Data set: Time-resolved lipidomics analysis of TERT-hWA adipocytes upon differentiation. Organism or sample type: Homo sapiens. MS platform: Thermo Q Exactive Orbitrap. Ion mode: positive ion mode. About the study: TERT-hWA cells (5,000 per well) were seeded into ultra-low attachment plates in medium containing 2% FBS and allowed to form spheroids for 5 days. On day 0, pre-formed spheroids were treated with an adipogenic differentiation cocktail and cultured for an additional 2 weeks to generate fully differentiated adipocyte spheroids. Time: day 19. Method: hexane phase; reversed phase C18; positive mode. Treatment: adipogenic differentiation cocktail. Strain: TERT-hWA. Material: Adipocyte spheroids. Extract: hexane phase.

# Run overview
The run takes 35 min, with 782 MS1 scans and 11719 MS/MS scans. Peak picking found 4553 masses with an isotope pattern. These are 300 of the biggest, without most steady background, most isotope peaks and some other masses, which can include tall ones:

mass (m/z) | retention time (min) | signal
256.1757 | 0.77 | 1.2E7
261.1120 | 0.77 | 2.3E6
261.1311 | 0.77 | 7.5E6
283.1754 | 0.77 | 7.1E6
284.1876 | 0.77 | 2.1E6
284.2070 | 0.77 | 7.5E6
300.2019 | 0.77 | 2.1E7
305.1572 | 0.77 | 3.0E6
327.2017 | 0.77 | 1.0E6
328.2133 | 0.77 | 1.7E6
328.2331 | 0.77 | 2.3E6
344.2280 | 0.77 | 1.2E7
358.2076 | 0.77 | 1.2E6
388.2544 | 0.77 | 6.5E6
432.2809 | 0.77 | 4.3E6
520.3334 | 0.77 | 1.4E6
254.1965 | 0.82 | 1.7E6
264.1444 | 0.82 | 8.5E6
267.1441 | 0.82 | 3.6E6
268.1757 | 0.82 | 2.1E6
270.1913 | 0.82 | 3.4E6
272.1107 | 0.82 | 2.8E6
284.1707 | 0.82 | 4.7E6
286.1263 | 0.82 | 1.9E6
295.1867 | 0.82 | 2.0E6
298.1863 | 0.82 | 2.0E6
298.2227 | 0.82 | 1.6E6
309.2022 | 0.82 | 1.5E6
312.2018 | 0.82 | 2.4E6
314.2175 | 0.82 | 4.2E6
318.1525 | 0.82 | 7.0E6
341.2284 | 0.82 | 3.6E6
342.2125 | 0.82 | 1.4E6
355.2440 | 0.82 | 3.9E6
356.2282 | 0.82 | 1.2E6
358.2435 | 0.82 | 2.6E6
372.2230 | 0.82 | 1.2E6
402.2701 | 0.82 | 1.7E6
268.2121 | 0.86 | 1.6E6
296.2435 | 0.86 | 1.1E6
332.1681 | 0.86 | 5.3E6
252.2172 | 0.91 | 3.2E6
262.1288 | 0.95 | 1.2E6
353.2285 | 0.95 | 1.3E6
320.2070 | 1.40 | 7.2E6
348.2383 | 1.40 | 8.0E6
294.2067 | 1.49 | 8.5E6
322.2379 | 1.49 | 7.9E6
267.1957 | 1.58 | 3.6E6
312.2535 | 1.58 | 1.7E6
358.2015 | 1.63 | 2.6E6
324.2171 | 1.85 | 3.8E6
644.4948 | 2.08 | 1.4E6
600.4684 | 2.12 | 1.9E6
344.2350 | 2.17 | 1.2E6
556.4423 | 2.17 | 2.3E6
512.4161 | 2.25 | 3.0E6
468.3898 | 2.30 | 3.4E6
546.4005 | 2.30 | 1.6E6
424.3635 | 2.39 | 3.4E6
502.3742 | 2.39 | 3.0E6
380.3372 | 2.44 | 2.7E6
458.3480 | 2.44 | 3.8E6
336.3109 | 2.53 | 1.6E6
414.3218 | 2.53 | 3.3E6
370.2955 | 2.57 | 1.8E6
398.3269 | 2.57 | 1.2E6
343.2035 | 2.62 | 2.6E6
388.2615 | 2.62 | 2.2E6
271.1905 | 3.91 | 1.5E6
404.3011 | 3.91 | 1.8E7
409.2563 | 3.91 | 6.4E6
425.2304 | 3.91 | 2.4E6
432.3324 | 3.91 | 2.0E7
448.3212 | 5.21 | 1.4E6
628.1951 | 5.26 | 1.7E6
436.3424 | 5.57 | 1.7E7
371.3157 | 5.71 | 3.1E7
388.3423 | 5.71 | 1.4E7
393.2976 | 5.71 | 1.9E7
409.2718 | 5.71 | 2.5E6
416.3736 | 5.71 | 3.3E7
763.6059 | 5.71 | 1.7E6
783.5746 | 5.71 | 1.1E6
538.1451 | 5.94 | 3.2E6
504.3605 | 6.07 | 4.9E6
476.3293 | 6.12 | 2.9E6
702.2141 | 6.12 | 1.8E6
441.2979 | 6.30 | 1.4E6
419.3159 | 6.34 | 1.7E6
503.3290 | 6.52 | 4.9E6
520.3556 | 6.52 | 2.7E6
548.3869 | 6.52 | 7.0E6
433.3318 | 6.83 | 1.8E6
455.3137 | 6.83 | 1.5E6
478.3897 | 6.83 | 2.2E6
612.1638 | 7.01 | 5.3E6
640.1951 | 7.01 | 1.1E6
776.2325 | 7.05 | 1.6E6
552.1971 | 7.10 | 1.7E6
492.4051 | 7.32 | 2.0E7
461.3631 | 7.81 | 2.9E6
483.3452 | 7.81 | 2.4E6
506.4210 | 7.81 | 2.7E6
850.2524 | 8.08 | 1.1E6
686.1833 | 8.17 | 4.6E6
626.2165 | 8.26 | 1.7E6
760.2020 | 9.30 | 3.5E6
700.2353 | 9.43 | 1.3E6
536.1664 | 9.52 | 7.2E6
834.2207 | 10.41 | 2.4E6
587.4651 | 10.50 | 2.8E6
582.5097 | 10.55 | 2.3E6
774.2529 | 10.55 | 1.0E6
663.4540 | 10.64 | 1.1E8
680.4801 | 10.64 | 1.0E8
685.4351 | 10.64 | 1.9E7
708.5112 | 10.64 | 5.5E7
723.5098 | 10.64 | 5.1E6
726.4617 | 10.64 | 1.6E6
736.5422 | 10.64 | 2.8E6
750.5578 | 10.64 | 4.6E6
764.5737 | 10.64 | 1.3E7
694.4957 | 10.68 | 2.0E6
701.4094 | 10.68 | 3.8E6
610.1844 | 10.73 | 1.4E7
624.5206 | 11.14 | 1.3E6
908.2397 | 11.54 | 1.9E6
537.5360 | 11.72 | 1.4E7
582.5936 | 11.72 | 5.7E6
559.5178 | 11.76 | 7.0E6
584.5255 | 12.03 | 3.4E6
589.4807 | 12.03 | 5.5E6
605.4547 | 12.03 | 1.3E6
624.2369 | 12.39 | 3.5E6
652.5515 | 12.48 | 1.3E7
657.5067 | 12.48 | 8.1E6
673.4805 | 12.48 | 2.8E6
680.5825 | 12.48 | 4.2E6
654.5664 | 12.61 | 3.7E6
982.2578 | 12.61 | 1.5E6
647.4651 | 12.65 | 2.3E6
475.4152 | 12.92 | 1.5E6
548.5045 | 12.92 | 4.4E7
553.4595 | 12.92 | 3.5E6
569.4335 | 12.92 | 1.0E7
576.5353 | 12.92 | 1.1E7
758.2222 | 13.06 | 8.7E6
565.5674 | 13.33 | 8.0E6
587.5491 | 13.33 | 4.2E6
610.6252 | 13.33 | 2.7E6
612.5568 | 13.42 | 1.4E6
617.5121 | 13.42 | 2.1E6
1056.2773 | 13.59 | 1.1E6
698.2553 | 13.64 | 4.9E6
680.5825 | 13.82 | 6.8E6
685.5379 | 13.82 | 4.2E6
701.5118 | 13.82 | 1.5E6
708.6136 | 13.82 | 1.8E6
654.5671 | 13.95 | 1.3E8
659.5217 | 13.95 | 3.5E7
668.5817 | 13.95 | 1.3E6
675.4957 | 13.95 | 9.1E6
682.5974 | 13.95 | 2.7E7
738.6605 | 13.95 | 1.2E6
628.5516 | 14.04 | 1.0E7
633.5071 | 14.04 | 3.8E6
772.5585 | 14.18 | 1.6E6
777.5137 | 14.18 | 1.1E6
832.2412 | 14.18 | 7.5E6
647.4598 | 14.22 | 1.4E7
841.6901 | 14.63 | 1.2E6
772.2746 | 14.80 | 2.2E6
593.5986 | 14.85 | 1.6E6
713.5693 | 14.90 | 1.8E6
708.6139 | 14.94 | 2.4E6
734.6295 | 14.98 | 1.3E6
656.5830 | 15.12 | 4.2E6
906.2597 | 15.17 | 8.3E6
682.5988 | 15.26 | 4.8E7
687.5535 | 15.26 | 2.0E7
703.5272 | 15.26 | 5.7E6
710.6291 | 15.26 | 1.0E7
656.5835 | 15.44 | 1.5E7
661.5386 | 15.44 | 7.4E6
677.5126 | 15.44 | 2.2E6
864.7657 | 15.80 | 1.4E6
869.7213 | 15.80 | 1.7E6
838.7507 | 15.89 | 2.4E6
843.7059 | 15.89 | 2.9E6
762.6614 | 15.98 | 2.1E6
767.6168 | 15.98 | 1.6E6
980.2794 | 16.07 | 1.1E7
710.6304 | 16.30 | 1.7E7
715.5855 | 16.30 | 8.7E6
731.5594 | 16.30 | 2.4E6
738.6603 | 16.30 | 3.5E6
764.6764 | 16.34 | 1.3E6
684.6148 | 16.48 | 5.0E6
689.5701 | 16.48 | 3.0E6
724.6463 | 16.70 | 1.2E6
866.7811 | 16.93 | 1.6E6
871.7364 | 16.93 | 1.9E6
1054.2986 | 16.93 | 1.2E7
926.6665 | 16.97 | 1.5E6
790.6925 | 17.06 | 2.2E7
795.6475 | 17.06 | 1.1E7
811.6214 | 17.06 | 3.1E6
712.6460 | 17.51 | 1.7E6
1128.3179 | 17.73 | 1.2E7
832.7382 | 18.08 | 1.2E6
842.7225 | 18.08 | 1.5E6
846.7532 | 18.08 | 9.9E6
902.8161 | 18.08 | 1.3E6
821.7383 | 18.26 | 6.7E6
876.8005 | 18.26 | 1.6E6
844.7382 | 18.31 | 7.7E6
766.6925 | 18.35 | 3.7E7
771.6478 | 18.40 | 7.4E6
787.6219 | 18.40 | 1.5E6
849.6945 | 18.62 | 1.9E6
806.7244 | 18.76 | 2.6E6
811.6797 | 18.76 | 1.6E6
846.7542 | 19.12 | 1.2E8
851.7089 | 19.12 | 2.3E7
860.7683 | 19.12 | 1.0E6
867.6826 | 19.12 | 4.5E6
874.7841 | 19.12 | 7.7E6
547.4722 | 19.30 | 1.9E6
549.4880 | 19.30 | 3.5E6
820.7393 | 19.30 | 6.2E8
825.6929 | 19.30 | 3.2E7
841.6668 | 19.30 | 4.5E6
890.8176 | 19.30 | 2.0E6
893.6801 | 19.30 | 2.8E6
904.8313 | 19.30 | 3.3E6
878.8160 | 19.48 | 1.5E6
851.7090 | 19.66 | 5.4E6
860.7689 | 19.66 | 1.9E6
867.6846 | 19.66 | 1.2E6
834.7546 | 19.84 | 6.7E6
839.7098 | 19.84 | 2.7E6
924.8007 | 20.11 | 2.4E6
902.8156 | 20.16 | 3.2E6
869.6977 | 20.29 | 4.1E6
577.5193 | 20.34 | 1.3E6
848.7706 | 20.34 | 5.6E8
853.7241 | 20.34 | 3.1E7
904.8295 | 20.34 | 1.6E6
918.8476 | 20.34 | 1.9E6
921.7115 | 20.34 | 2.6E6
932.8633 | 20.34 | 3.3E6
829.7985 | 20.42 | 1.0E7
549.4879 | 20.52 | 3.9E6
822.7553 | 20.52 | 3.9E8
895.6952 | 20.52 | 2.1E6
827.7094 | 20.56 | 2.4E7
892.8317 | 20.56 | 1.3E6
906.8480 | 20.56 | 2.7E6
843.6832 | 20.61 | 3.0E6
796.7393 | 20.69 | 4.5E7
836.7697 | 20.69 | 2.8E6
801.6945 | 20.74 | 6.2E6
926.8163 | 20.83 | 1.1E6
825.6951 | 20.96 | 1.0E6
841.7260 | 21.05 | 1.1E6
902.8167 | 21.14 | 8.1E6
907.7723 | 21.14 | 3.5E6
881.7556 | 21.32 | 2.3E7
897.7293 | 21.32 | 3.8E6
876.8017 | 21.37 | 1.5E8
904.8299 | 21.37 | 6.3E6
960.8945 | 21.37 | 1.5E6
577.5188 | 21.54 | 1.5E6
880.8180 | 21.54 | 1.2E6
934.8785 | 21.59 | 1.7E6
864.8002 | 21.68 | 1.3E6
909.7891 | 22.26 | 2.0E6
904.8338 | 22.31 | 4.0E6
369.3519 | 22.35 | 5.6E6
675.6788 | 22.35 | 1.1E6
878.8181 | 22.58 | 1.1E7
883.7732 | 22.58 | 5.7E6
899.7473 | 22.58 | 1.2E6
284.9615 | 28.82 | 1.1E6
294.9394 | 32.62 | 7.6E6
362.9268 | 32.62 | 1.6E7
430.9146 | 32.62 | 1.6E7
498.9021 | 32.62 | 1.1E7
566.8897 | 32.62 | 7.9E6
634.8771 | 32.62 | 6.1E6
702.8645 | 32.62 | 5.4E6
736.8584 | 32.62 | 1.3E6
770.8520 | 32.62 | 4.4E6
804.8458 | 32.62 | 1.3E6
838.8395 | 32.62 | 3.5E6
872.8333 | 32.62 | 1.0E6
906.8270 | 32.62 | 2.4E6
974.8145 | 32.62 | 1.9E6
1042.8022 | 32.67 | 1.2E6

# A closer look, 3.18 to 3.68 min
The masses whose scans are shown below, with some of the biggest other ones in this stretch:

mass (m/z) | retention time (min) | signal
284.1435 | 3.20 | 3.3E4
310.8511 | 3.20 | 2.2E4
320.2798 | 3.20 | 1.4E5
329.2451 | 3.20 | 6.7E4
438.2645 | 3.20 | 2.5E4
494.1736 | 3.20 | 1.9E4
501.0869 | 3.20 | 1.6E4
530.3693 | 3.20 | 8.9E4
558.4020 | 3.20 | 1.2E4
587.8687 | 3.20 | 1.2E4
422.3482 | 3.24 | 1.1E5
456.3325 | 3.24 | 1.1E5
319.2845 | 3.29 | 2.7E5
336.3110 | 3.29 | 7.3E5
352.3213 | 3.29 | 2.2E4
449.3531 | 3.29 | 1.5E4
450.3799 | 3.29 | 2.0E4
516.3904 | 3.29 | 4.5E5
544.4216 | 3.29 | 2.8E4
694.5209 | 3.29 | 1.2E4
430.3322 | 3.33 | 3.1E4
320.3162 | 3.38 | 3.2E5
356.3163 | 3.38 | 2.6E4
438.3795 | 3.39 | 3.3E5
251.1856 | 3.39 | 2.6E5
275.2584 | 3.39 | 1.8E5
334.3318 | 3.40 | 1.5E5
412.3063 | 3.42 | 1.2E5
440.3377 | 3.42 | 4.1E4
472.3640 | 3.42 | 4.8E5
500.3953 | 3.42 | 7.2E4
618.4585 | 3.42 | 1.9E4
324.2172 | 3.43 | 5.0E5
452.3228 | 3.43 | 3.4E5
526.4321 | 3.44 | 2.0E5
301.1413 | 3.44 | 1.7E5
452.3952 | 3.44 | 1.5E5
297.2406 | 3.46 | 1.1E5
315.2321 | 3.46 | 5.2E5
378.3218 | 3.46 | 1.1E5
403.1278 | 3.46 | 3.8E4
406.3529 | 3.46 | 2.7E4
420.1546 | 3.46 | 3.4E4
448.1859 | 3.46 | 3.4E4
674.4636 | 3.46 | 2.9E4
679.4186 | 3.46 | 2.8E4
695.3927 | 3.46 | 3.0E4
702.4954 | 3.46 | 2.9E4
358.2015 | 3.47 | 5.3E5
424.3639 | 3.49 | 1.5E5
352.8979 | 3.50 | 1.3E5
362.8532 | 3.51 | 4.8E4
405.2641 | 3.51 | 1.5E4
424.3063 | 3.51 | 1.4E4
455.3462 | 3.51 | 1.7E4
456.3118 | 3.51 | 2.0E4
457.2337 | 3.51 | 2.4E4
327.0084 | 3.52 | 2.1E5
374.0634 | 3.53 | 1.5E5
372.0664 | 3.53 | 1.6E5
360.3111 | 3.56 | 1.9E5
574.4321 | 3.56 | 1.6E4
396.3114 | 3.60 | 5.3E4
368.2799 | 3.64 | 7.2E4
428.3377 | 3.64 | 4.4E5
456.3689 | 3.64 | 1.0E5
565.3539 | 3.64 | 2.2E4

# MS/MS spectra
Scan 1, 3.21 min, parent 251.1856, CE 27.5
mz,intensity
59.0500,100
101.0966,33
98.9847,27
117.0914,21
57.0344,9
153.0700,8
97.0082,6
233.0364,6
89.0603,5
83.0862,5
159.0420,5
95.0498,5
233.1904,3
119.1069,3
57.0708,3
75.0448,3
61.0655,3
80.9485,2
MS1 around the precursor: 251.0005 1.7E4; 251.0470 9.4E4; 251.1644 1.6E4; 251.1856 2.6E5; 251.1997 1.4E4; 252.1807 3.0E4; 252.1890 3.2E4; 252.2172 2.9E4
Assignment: C12H27O5+; most likely C12H26O5 as [M+H]+. No structure assigned. (p = 0.98). Likely class: Organooxygen compounds.
Possible structures for C12H26O5 [M+H]+ (probability): Tetrapropylene glycol, CC(O)COC(C)COC(C)COC(C)CO, p=31% | 1-[2-[2-(2-hydroxypropoxy)propoxy]propoxy]propan-2-ol, CC(O)COCC(C)OCC(C)OCC(C)O, p=6% | 3-[3-[3-(3-hydroxypropoxy)propoxy]propoxy]propan-1-ol, OCCCOCCCOCCCOCCCO, p=5% | CC(O)COC(C)COCC(C)OCC(C)O, p=3% | other, p=55%
Peaks: 117.0914 C6H13O2+ | 101.0966 C6H13O+ | 95.0498 C6H7O+ | 89.0603 C4H9O2+ | 83.0862 C6H11+ | 59.0500 C3H7O+ | 57.0344 C3H5O+

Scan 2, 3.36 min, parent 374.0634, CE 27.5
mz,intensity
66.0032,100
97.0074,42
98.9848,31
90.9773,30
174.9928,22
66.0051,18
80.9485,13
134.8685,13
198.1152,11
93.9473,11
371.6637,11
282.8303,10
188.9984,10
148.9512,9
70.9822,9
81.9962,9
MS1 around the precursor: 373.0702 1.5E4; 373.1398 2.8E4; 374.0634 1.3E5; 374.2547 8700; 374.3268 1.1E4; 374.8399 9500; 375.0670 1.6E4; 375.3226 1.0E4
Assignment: Reads as inorganic or metal-containing ion. A better scan would help confirm this. (p = 0.78)

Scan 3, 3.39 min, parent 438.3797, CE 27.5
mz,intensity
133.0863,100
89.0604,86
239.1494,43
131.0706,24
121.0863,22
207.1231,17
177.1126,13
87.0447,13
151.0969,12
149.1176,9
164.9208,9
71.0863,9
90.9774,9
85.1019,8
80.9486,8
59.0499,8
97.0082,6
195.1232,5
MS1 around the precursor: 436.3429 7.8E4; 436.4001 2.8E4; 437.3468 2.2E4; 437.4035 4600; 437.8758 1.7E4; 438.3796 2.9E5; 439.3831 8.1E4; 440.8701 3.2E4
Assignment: C23H52NO6+; most likely C23H48O6 as [M+NH4]+. No structure assigned. (p = 0.86). Likely class: Organooxygen compounds. A better scan would help confirm this.
Possible structures for C23H48O6 [M+NH4]+ (probability): 2-[2-[2-[2-(2-tridecoxyethoxy)ethoxy]ethoxy]ethoxy]ethanol, CCCCCCCCCCCCCOCCOCCOCCOCCOCCO, p=28% | CCCCCCCCCCCC(C)OCCOCCOCCOCCOCCO (in silico), p=7% | other, p=65%
Peaks: 239.1494 C10H23O6+ | 207.1231 C9H19O5+ | 195.1232 C8H19O5+ | 151.0969 C6H15O4+ | 149.1176 C7H17O3+ | 131.0706 C6H11O3+ | 121.0863 C5H13O3+ | 87.0447 C4H7O2+ | 85.1019 C6H13+ | 71.0863 C5H11+ | 59.0499 C3H7O+

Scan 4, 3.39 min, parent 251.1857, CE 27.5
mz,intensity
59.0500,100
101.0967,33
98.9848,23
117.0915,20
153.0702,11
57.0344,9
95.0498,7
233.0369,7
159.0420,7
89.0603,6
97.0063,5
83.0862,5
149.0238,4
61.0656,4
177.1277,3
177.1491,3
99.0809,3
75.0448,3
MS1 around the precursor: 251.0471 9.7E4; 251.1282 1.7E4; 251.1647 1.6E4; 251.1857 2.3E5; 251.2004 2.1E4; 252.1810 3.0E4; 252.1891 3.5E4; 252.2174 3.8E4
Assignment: C12H27O5+; most likely C12H26O5 as [M+H]+. No structure assigned. (p = 0.98).
Possible structures for C12H26O5 [M+H]+ (probability): Tetrapropylene glycol, CC(O)COC(C)COC(C)COC(C)CO, p=31% | 1-[2-[2-(2-hydroxypropoxy)propoxy]propoxy]propan-2-ol, CC(O)COCC(C)OCC(C)OCC(C)O, p=6% | 3-[3-[3-(3-hydroxypropoxy)propoxy]propoxy]propan-1-ol, OCCCOCCCOCCCOCCCO, p=5% | CC(O)COC(C)COCC(C)OCC(C)O, p=3% | other, p=55%
Peaks: 117.0915 C6H13O2+ | 101.0967 C6H13O+ | 95.0498 C6H7O+ | 89.0603 C4H9O2+ | 83.0862 C6H11+ | 59.0500 C3H7O+ | 57.0344 C3H5O+

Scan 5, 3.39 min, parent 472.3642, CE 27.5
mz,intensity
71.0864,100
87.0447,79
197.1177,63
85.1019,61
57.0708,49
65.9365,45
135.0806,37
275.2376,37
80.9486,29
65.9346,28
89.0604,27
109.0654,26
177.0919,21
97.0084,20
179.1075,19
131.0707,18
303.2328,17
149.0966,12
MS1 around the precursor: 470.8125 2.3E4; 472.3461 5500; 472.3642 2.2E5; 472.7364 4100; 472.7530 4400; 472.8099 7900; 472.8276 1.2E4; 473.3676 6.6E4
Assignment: Best ion formula, uncertain: C26H50NO6+. The call may need more than this one scan. (p = 0.59).
Peaks: 197.1177 C11H17O3+ | 179.1075 C11H15O2+ | 177.0919 C11H13O2+ | 149.0966 C10H13O+ | 135.0806 C9H11O+ | 131.0707 C6H11O3+ | 109.0654 C7H9O+ | 87.0447 C4H7O2+ | 85.1019 C6H13+ | 71.0864 C5H11+ | 57.0708 C4H9+

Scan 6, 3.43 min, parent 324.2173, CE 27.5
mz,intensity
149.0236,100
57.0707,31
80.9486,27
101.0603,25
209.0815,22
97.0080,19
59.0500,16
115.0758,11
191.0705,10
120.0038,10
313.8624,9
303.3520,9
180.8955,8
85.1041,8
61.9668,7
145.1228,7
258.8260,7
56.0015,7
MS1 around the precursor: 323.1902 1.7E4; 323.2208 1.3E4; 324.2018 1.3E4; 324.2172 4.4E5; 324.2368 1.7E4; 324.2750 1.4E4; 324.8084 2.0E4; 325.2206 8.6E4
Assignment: The ion is C18H30NO4+. (p = 0.93).
Possible structures for C18H26O4 [M+NH4]+ (probability): 2-O-heptyl 1-O-propyl benzene-1,2-dicarboxylate, CCCCCCCOC(=O)c1ccccc1C(=O)OCCC, p=11% | 4-O-heptyl 1-O-propyl benzene-1,4-dicarboxylate, CCCCCCCOC(=O)c1ccc(C(=O)OCCC)cc1, p=5% | CCCOC(=O)c1ccccc1C(=O)OC(C(C)C)C(C)C, p=4% | other, p=80%
Peaks: 209.0815 C11H13O4+ | 149.0236 C8H5O3+ | 145.1228 C8H17O2+ | 115.0758 C6H11O2+ | 101.0603 C5H9O2+ | 59.0500 C3H7O+ | 57.0707 C4H9+

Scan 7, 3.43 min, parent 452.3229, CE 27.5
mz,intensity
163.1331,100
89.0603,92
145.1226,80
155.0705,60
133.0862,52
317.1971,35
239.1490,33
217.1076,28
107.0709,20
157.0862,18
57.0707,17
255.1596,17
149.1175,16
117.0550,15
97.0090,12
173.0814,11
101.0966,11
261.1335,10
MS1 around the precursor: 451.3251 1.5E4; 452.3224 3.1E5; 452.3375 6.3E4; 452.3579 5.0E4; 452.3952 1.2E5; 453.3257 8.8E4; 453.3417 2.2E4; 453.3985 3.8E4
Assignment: Likely Bis[2-(2-butoxyethoxy)ethyl] hexandioate, CCCCOCCOCCOC(=O)CCCCC(=O)OCCOCCOCCCC (C22H42O8, [M+NH4]+). (p = 0.72).
Possible structures for C22H42O8 [M+NH4]+ (probability): Bis[2-(2-butoxyethoxy)ethyl] hexandioate, CCCCOCCOCCOC(=O)CCCCC(=O)OCCOCCOCCCC, p=72% | other, p=28%
Peaks: 239.1490 C10H23O6+ | 217.1076 C10H17O5+ | 173.0814 C8H13O4+ | 163.1331 C8H19O3+ (*OCCOCCOCCCC) | 157.0862 C8H13O3+ | 155.0705 C8H11O3+ | 149.1175 C7H17O3+ | 145.1226 C8H17O2+ (*CCOCCOCCCC) | 133.0862 C6H13O3+ | 117.0550 C5H9O3+ | 107.0709 C4H11O3+ | 101.0966 C6H13O+ (*CCOCCCC) | 89.0603 C4H9O2+ | 57.0707 C4H9+ (*CCCC)

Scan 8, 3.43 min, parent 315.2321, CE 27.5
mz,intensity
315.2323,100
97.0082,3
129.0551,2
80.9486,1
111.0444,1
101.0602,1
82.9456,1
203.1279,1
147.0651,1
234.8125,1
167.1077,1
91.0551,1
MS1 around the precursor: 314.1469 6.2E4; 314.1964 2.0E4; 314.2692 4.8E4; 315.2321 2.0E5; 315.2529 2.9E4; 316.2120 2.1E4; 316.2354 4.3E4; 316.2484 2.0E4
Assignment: The ion is C21H31O2+. A better scan would help confirm this.

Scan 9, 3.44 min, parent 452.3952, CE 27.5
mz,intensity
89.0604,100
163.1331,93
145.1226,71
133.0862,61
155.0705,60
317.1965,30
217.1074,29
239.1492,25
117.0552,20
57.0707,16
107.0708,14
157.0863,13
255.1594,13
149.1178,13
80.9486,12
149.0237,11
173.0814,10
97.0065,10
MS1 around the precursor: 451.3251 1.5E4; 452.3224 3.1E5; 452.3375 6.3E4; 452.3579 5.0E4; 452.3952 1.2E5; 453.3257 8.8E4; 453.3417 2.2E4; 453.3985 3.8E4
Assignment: C24H54NO6+; most likely C24H50O6 as [M+NH4]+. No structure assigned. (p = 0.78) The spectrum may be mixed.
Possible structures for C24H50O6 [M+NH4]+ (probability): CCCCCCCCCCCCCCOCCOCCOCCOCCOCCO, p=19% | CCCCCCCCCCOCCOCCOCCOCCOCCOCCCC, p=9% | other, p=72%
Peaks: 239.1492 C10H23O6+ | 173.0814 C8H13O4+ | 163.1331 C8H19O3+ | 157.0863 C8H13O3+ | 155.0705 C8H11O3+ | 149.1178 C7H17O3+ | 145.1226 C8H17O2+ | 117.0552 C5H9O3+ | 107.0708 C4H11O3+ | 57.0707 C4H9+

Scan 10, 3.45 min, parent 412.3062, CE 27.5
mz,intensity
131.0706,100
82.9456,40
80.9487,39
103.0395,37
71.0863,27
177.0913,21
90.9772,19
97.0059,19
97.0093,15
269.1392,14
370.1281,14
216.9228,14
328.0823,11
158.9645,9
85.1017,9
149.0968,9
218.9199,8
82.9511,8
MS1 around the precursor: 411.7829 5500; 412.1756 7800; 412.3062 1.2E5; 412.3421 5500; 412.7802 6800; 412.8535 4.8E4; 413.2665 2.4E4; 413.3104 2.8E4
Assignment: C23H42NO5+; most likely C23H38O5 as [M+NH4]+. No structure assigned. (p = 0.95).
Peaks: 269.1392 C14H21O5+ | 177.0913 C11H13O2+ | 149.0968 C10H13O+ | 131.0706 C6H11O3+ | 103.0395 C4H7O3+ | 85.1017 C6H13+ | 71.0863 C5H11+

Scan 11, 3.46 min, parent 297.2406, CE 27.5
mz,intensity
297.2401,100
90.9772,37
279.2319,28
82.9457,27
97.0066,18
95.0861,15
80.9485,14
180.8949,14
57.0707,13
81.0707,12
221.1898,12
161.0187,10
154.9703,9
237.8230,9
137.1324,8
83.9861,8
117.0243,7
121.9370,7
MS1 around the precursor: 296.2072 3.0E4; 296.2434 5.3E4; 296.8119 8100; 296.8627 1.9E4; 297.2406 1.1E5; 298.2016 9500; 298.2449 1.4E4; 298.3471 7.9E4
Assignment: The ion is C16H34NaO3+. Another ion of the same compound would help confirm this.

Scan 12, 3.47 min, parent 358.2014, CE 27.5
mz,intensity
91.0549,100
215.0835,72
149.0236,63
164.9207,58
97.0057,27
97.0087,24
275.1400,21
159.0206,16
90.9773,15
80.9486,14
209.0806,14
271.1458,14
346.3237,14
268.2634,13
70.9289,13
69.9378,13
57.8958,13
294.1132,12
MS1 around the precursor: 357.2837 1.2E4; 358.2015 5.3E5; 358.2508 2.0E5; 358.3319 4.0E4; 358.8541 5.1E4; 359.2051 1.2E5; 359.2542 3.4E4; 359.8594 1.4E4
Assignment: Best ion formula, uncertain: C21H28NO4+. The call may need more than this one scan. Much of the strong signal is not assigned to this ion.

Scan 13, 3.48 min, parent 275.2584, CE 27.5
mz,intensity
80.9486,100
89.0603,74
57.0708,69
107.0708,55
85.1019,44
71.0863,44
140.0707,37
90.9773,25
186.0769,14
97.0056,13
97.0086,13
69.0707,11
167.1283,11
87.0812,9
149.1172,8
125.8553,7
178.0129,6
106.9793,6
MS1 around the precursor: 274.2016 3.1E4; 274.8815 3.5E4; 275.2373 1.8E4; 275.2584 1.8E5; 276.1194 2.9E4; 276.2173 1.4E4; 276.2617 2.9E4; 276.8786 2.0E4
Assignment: The ion is C16H35O3+. (p = 1.00). Likely class: Organooxygen compounds.
Peaks: 149.1172 C7H17O3+ | 107.0708 C4H11O3+ | 87.0812 C5H11O+ | 85.1019 C6H13+ | 71.0863 C5H11+ | 69.0707 C5H9+ | 57.0708 C4H9+

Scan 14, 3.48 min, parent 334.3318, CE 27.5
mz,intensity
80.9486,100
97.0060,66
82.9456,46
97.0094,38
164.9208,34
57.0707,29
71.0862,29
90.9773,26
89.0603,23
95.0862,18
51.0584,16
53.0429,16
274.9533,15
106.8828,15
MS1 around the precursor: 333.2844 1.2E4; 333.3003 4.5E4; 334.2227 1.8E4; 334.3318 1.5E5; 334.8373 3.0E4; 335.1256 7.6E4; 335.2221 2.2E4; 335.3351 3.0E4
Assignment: Small ions: 95.0862 C7H11+, 89.0603 C4H9O2+, 71.0862 C5H11+.

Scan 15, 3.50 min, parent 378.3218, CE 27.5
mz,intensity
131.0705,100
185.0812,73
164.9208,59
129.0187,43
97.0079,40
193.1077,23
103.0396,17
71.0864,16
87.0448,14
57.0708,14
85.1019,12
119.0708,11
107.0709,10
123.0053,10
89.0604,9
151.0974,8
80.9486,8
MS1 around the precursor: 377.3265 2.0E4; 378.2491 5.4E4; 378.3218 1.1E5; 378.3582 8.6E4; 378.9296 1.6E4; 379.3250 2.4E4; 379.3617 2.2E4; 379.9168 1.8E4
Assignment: Best ion formula, uncertain: C20H44NO5+. The call may need more than this one scan. (p = 0.78) The spectrum may be mixed.
Possible structures for C20H40O5 [M+NH4]+ (probability): 2-[2-(2-octoxyethoxy)ethoxy]ethyl hexanoate, CCCCCCCCOCCOCCOCCOC(=O)CCCCC, p=50% | other, p=50%
Peaks: 193.1077 C8H17O5+ | 151.0974 C6H15O4+ | 131.0705 C6H11O3+ | 119.0708 C5H11O3+ | 107.0709 C4H11O3+ | 103.0396 C4H7O3+ | 87.0448 C4H7O2+ | 85.1019 C6H13+ | 71.0864 C5H11+ | 57.0708 C4H9+

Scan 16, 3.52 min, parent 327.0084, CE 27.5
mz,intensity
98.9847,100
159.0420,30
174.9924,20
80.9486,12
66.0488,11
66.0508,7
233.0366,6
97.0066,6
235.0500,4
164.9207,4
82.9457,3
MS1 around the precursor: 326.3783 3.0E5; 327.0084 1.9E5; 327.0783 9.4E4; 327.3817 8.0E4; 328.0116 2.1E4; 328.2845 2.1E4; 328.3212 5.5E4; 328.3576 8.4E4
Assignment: Best ion formula, uncertain: C9H19Cl3O4P+. The spectrum may be mixed.

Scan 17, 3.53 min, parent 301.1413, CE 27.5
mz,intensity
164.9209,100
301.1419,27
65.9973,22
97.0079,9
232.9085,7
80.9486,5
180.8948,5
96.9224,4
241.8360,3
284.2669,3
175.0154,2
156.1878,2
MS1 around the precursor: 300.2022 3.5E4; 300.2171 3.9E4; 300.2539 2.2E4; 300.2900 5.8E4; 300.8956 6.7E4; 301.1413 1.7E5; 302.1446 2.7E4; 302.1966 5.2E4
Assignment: The ion is C16H22NaO4+. Another ion of the same compound would help confirm this. Much of the strong signal is not assigned to this ion.

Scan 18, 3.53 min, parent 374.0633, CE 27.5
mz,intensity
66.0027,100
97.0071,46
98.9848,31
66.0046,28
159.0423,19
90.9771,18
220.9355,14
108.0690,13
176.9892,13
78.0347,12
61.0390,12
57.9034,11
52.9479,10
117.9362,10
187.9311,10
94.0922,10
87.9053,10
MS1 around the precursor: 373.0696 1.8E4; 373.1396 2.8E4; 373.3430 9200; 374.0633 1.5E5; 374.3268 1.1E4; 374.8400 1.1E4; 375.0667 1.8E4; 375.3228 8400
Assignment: Reads as inorganic or metal-containing ion. A better scan would help confirm this. (p = 0.78)

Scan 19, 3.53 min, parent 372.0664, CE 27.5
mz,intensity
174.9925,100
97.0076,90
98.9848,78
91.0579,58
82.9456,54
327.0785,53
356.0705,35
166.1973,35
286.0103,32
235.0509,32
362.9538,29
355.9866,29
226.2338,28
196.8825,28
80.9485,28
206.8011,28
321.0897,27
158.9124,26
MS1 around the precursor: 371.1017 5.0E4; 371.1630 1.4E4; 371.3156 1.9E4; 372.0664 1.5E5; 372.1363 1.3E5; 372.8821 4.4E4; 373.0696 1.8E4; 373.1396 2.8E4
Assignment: Reads as inorganic or metal-containing ion. A better scan would help confirm this. (p = 0.78) The spectrum may be mixed.

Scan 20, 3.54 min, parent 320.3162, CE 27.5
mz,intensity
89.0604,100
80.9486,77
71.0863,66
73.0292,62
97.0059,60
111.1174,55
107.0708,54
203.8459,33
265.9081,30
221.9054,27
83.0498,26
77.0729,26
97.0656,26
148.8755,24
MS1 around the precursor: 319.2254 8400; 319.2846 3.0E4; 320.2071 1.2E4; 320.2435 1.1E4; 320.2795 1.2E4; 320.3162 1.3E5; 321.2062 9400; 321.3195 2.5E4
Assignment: Tentatively 2-(2-tetradecoxyethoxy)ethanol, CCCCCCCCCCCCCCOCCOCCO or a related isomer (C18H38O3, [M+NH4]+). A better scan would help confirm this. (p = 0.50).
Peaks: 111.1174 C8H15+ | 107.0708 C4H11O3+ | 97.0656 C6H9O+ | 83.0498 C5H7O+ | 73.0292 C3H5O2+ | 71.0863 C5H11+

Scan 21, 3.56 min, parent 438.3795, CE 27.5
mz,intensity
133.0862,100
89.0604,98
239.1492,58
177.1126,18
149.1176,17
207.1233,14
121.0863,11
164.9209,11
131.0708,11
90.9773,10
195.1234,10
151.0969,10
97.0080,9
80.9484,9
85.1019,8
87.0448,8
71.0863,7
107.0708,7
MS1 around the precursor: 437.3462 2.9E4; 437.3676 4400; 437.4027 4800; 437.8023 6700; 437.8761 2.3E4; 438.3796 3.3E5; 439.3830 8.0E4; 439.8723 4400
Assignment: C23H52NO6+; most likely C23H48O6 as [M+NH4]+. No structure assigned. (p = 0.86). Likely class: Organooxygen compounds.
Possible structures for C23H48O6 [M+NH4]+ (probability): 2-[2-[2-[2-(2-tridecoxyethoxy)ethoxy]ethoxy]ethoxy]ethanol, CCCCCCCCCCCCCOCCOCCOCCOCCOCCO, p=13% | CCCCCCCCCCCC(C)OCCOCCOCCOCCOCCO (in silico), p=8% | CCCCCCCC(CCCCC)OCCOCCOCCOCCOCCO, p=3% | other, p=76%
Peaks: 239.1492 C10H23O6+ | 207.1233 C9H19O5+ | 195.1234 C8H19O5+ | 151.0969 C6H15O4+ | 149.1176 C7H17O3+ | 131.0708 C6H11O3+ | 121.0863 C5H13O3+ | 107.0708 C4H11O3+ | 87.0448 C4H7O2+ | 85.1019 C6H13+ | 71.0863 C5H11+

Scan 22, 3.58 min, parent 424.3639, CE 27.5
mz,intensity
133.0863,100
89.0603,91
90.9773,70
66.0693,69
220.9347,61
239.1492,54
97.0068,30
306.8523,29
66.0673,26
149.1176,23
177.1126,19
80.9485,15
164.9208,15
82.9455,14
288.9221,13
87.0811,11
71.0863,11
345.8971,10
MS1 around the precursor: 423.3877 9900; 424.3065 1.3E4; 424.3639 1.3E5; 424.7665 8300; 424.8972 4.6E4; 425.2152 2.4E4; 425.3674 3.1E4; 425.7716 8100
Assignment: Tentatively Laureth-5, CCCCCCCCCCCCOCCOCCOCCOCCOCCO or a related isomer (C22H46O6, [M+NH4]+).

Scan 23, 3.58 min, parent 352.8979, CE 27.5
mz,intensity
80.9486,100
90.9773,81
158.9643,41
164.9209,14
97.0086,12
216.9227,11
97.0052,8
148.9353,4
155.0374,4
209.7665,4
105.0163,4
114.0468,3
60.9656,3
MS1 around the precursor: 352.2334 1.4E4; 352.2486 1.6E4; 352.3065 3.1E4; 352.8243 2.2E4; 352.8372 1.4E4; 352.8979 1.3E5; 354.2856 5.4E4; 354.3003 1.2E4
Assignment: Reads as inorganic or metal-containing ion. (p = 0.80)

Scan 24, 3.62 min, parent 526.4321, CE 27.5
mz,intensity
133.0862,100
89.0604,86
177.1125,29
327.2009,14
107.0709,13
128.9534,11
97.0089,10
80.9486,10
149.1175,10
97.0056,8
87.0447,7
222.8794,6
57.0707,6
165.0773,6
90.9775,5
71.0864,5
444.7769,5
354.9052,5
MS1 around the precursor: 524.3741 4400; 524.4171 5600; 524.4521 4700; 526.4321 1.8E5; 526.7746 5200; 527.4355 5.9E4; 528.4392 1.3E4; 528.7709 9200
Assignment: C27H60NO8+; most likely C27H56O8 as [M+NH4]+. No structure assigned. (p = 0.90). Likely class: Organooxygen compounds.
Possible structures for C27H56O8 [M+NH4]+ (probability): CCCCCCCCCCCCCOCCOCCOCCOCCOCCOCCOCCO, p=27% | CC(C)CCCCCCCCCCOCCOCCOCCOCCOCCOCCOCCO, p=7% | CCCCCCCCCCCC(C)OCCOCCOCCOCCOCCOCCOCCO (in silico), p=4% | other, p=62%
Peaks: 165.0773 C6H13O5+ | 149.1175 C7H17O3+ | 107.0709 C4H11O3+ | 87.0447 C4H7O2+ | 71.0864 C5H11+ | 57.0707 C4H9+

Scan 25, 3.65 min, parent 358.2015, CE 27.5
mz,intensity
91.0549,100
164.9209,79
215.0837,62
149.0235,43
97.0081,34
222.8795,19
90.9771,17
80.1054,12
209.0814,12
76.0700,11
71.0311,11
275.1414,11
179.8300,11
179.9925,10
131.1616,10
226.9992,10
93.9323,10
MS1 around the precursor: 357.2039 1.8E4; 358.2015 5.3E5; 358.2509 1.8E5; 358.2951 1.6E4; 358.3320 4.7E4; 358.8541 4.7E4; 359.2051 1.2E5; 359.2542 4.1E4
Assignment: Best ion formula, uncertain: C21H28NO4+. The call may need more than this one scan. Much of the strong signal is not assigned to this ion.

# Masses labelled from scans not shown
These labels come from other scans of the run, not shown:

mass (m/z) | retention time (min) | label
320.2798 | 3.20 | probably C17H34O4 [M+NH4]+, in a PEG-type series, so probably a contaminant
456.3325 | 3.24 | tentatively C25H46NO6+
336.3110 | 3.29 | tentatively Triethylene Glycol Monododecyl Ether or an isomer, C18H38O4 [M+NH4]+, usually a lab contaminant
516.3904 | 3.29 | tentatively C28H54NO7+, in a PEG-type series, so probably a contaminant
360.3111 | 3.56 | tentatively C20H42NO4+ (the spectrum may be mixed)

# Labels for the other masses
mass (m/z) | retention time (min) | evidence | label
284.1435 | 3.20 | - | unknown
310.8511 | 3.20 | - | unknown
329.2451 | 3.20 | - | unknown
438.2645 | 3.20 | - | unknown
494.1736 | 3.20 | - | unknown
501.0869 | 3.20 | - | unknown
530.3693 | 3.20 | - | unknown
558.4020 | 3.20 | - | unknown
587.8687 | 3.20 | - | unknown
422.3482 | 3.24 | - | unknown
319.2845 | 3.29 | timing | probably [M+H]+ of the molecule that gives 336.3110 (tentatively Triethylene Glycol Monododecyl Ether or an isomer), usually a lab contaminant
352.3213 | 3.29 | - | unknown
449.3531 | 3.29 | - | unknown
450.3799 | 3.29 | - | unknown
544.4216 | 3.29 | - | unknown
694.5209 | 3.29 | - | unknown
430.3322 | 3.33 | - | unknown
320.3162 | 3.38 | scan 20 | tentatively 2-(2-tetradecoxyethoxy)ethanol or an isomer, C18H38O3 [M+NH4]+, usually a lab contaminant
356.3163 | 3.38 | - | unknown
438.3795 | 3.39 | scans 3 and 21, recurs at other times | probably C23H48O6 [M+NH4]+ (perhaps background, or a peak's tail)
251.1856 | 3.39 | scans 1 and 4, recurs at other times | probably C12H26O5 [M+H]+ (perhaps background, or a peak's tail)
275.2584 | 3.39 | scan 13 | C16H35O3+
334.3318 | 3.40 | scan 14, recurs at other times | unknown (perhaps background, or a peak's tail)
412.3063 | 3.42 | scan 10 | probably C23H38O5 [M+NH4]+
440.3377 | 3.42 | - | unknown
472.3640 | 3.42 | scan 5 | tentatively C26H50NO6+, in a PEG-type series, so probably a contaminant
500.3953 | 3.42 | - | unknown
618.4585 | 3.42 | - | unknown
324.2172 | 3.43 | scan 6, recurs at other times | C18H30NO4+ (perhaps background, or a peak's tail)
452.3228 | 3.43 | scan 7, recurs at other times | likely Bis[2-(2-butoxyethoxy)ethyl] hexandioate, C22H42O8 [M+NH4]+, usually a lab contaminant (perhaps background, or a peak's tail)
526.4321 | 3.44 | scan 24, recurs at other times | probably C27H56O8 [M+NH4]+ (perhaps background, or a peak's tail)
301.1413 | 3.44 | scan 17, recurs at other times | probably C16H22NaO4+ (the spectrum may be mixed) (perhaps background, or a peak's tail)
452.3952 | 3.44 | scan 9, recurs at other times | probably C24H50O6 [M+NH4]+ (the spectrum may be mixed) (perhaps background, or a peak's tail)
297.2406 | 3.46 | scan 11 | probably C16H34NaO3+
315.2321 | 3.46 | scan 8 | probably C21H31O2+
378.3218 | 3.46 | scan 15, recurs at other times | tentatively C20H44NO5+ (the spectrum may be mixed) (perhaps background, or a peak's tail)
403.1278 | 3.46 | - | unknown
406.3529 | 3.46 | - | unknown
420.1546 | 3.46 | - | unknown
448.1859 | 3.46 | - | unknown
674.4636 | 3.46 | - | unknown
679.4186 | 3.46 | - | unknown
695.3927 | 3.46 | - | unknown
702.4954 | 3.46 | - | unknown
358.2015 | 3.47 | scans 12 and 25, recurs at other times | tentatively C21H28NO4+ (the spectrum may be mixed) (perhaps background, or a peak's tail)
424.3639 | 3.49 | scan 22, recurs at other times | tentatively Laureth-5 or an isomer, C22H46O6 [M+NH4]+, usually a lab contaminant (perhaps background, or a peak's tail)
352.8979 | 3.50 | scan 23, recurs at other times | probably an inorganic or metal-containing ion (perhaps background, or a peak's tail)
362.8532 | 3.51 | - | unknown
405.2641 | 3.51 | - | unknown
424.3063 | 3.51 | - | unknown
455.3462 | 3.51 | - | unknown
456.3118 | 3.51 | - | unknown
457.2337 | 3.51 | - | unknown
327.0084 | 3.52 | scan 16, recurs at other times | tentatively C9H19Cl3O4P+ (the spectrum may be mixed) (perhaps background, or a peak's tail)
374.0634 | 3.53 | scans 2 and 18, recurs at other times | probably an inorganic or metal-containing ion (perhaps background, or a peak's tail)
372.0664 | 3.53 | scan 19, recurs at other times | probably an inorganic or metal-containing ion (perhaps background, or a peak's tail)
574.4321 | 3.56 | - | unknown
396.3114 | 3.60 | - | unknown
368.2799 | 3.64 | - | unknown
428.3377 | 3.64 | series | likely an ethoxylated polymer, in a series 44.026 Da apart in neutral mass
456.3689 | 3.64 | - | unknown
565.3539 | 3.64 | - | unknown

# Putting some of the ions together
- At 3.29 min, 2 masses probably come from one molecule, tentatively Triethylene Glycol Monododecyl Ether or an isomer (C18H38O4), usually a lab contaminant: 336.3110 [M+NH4]+ and 319.2845 [M+H]+.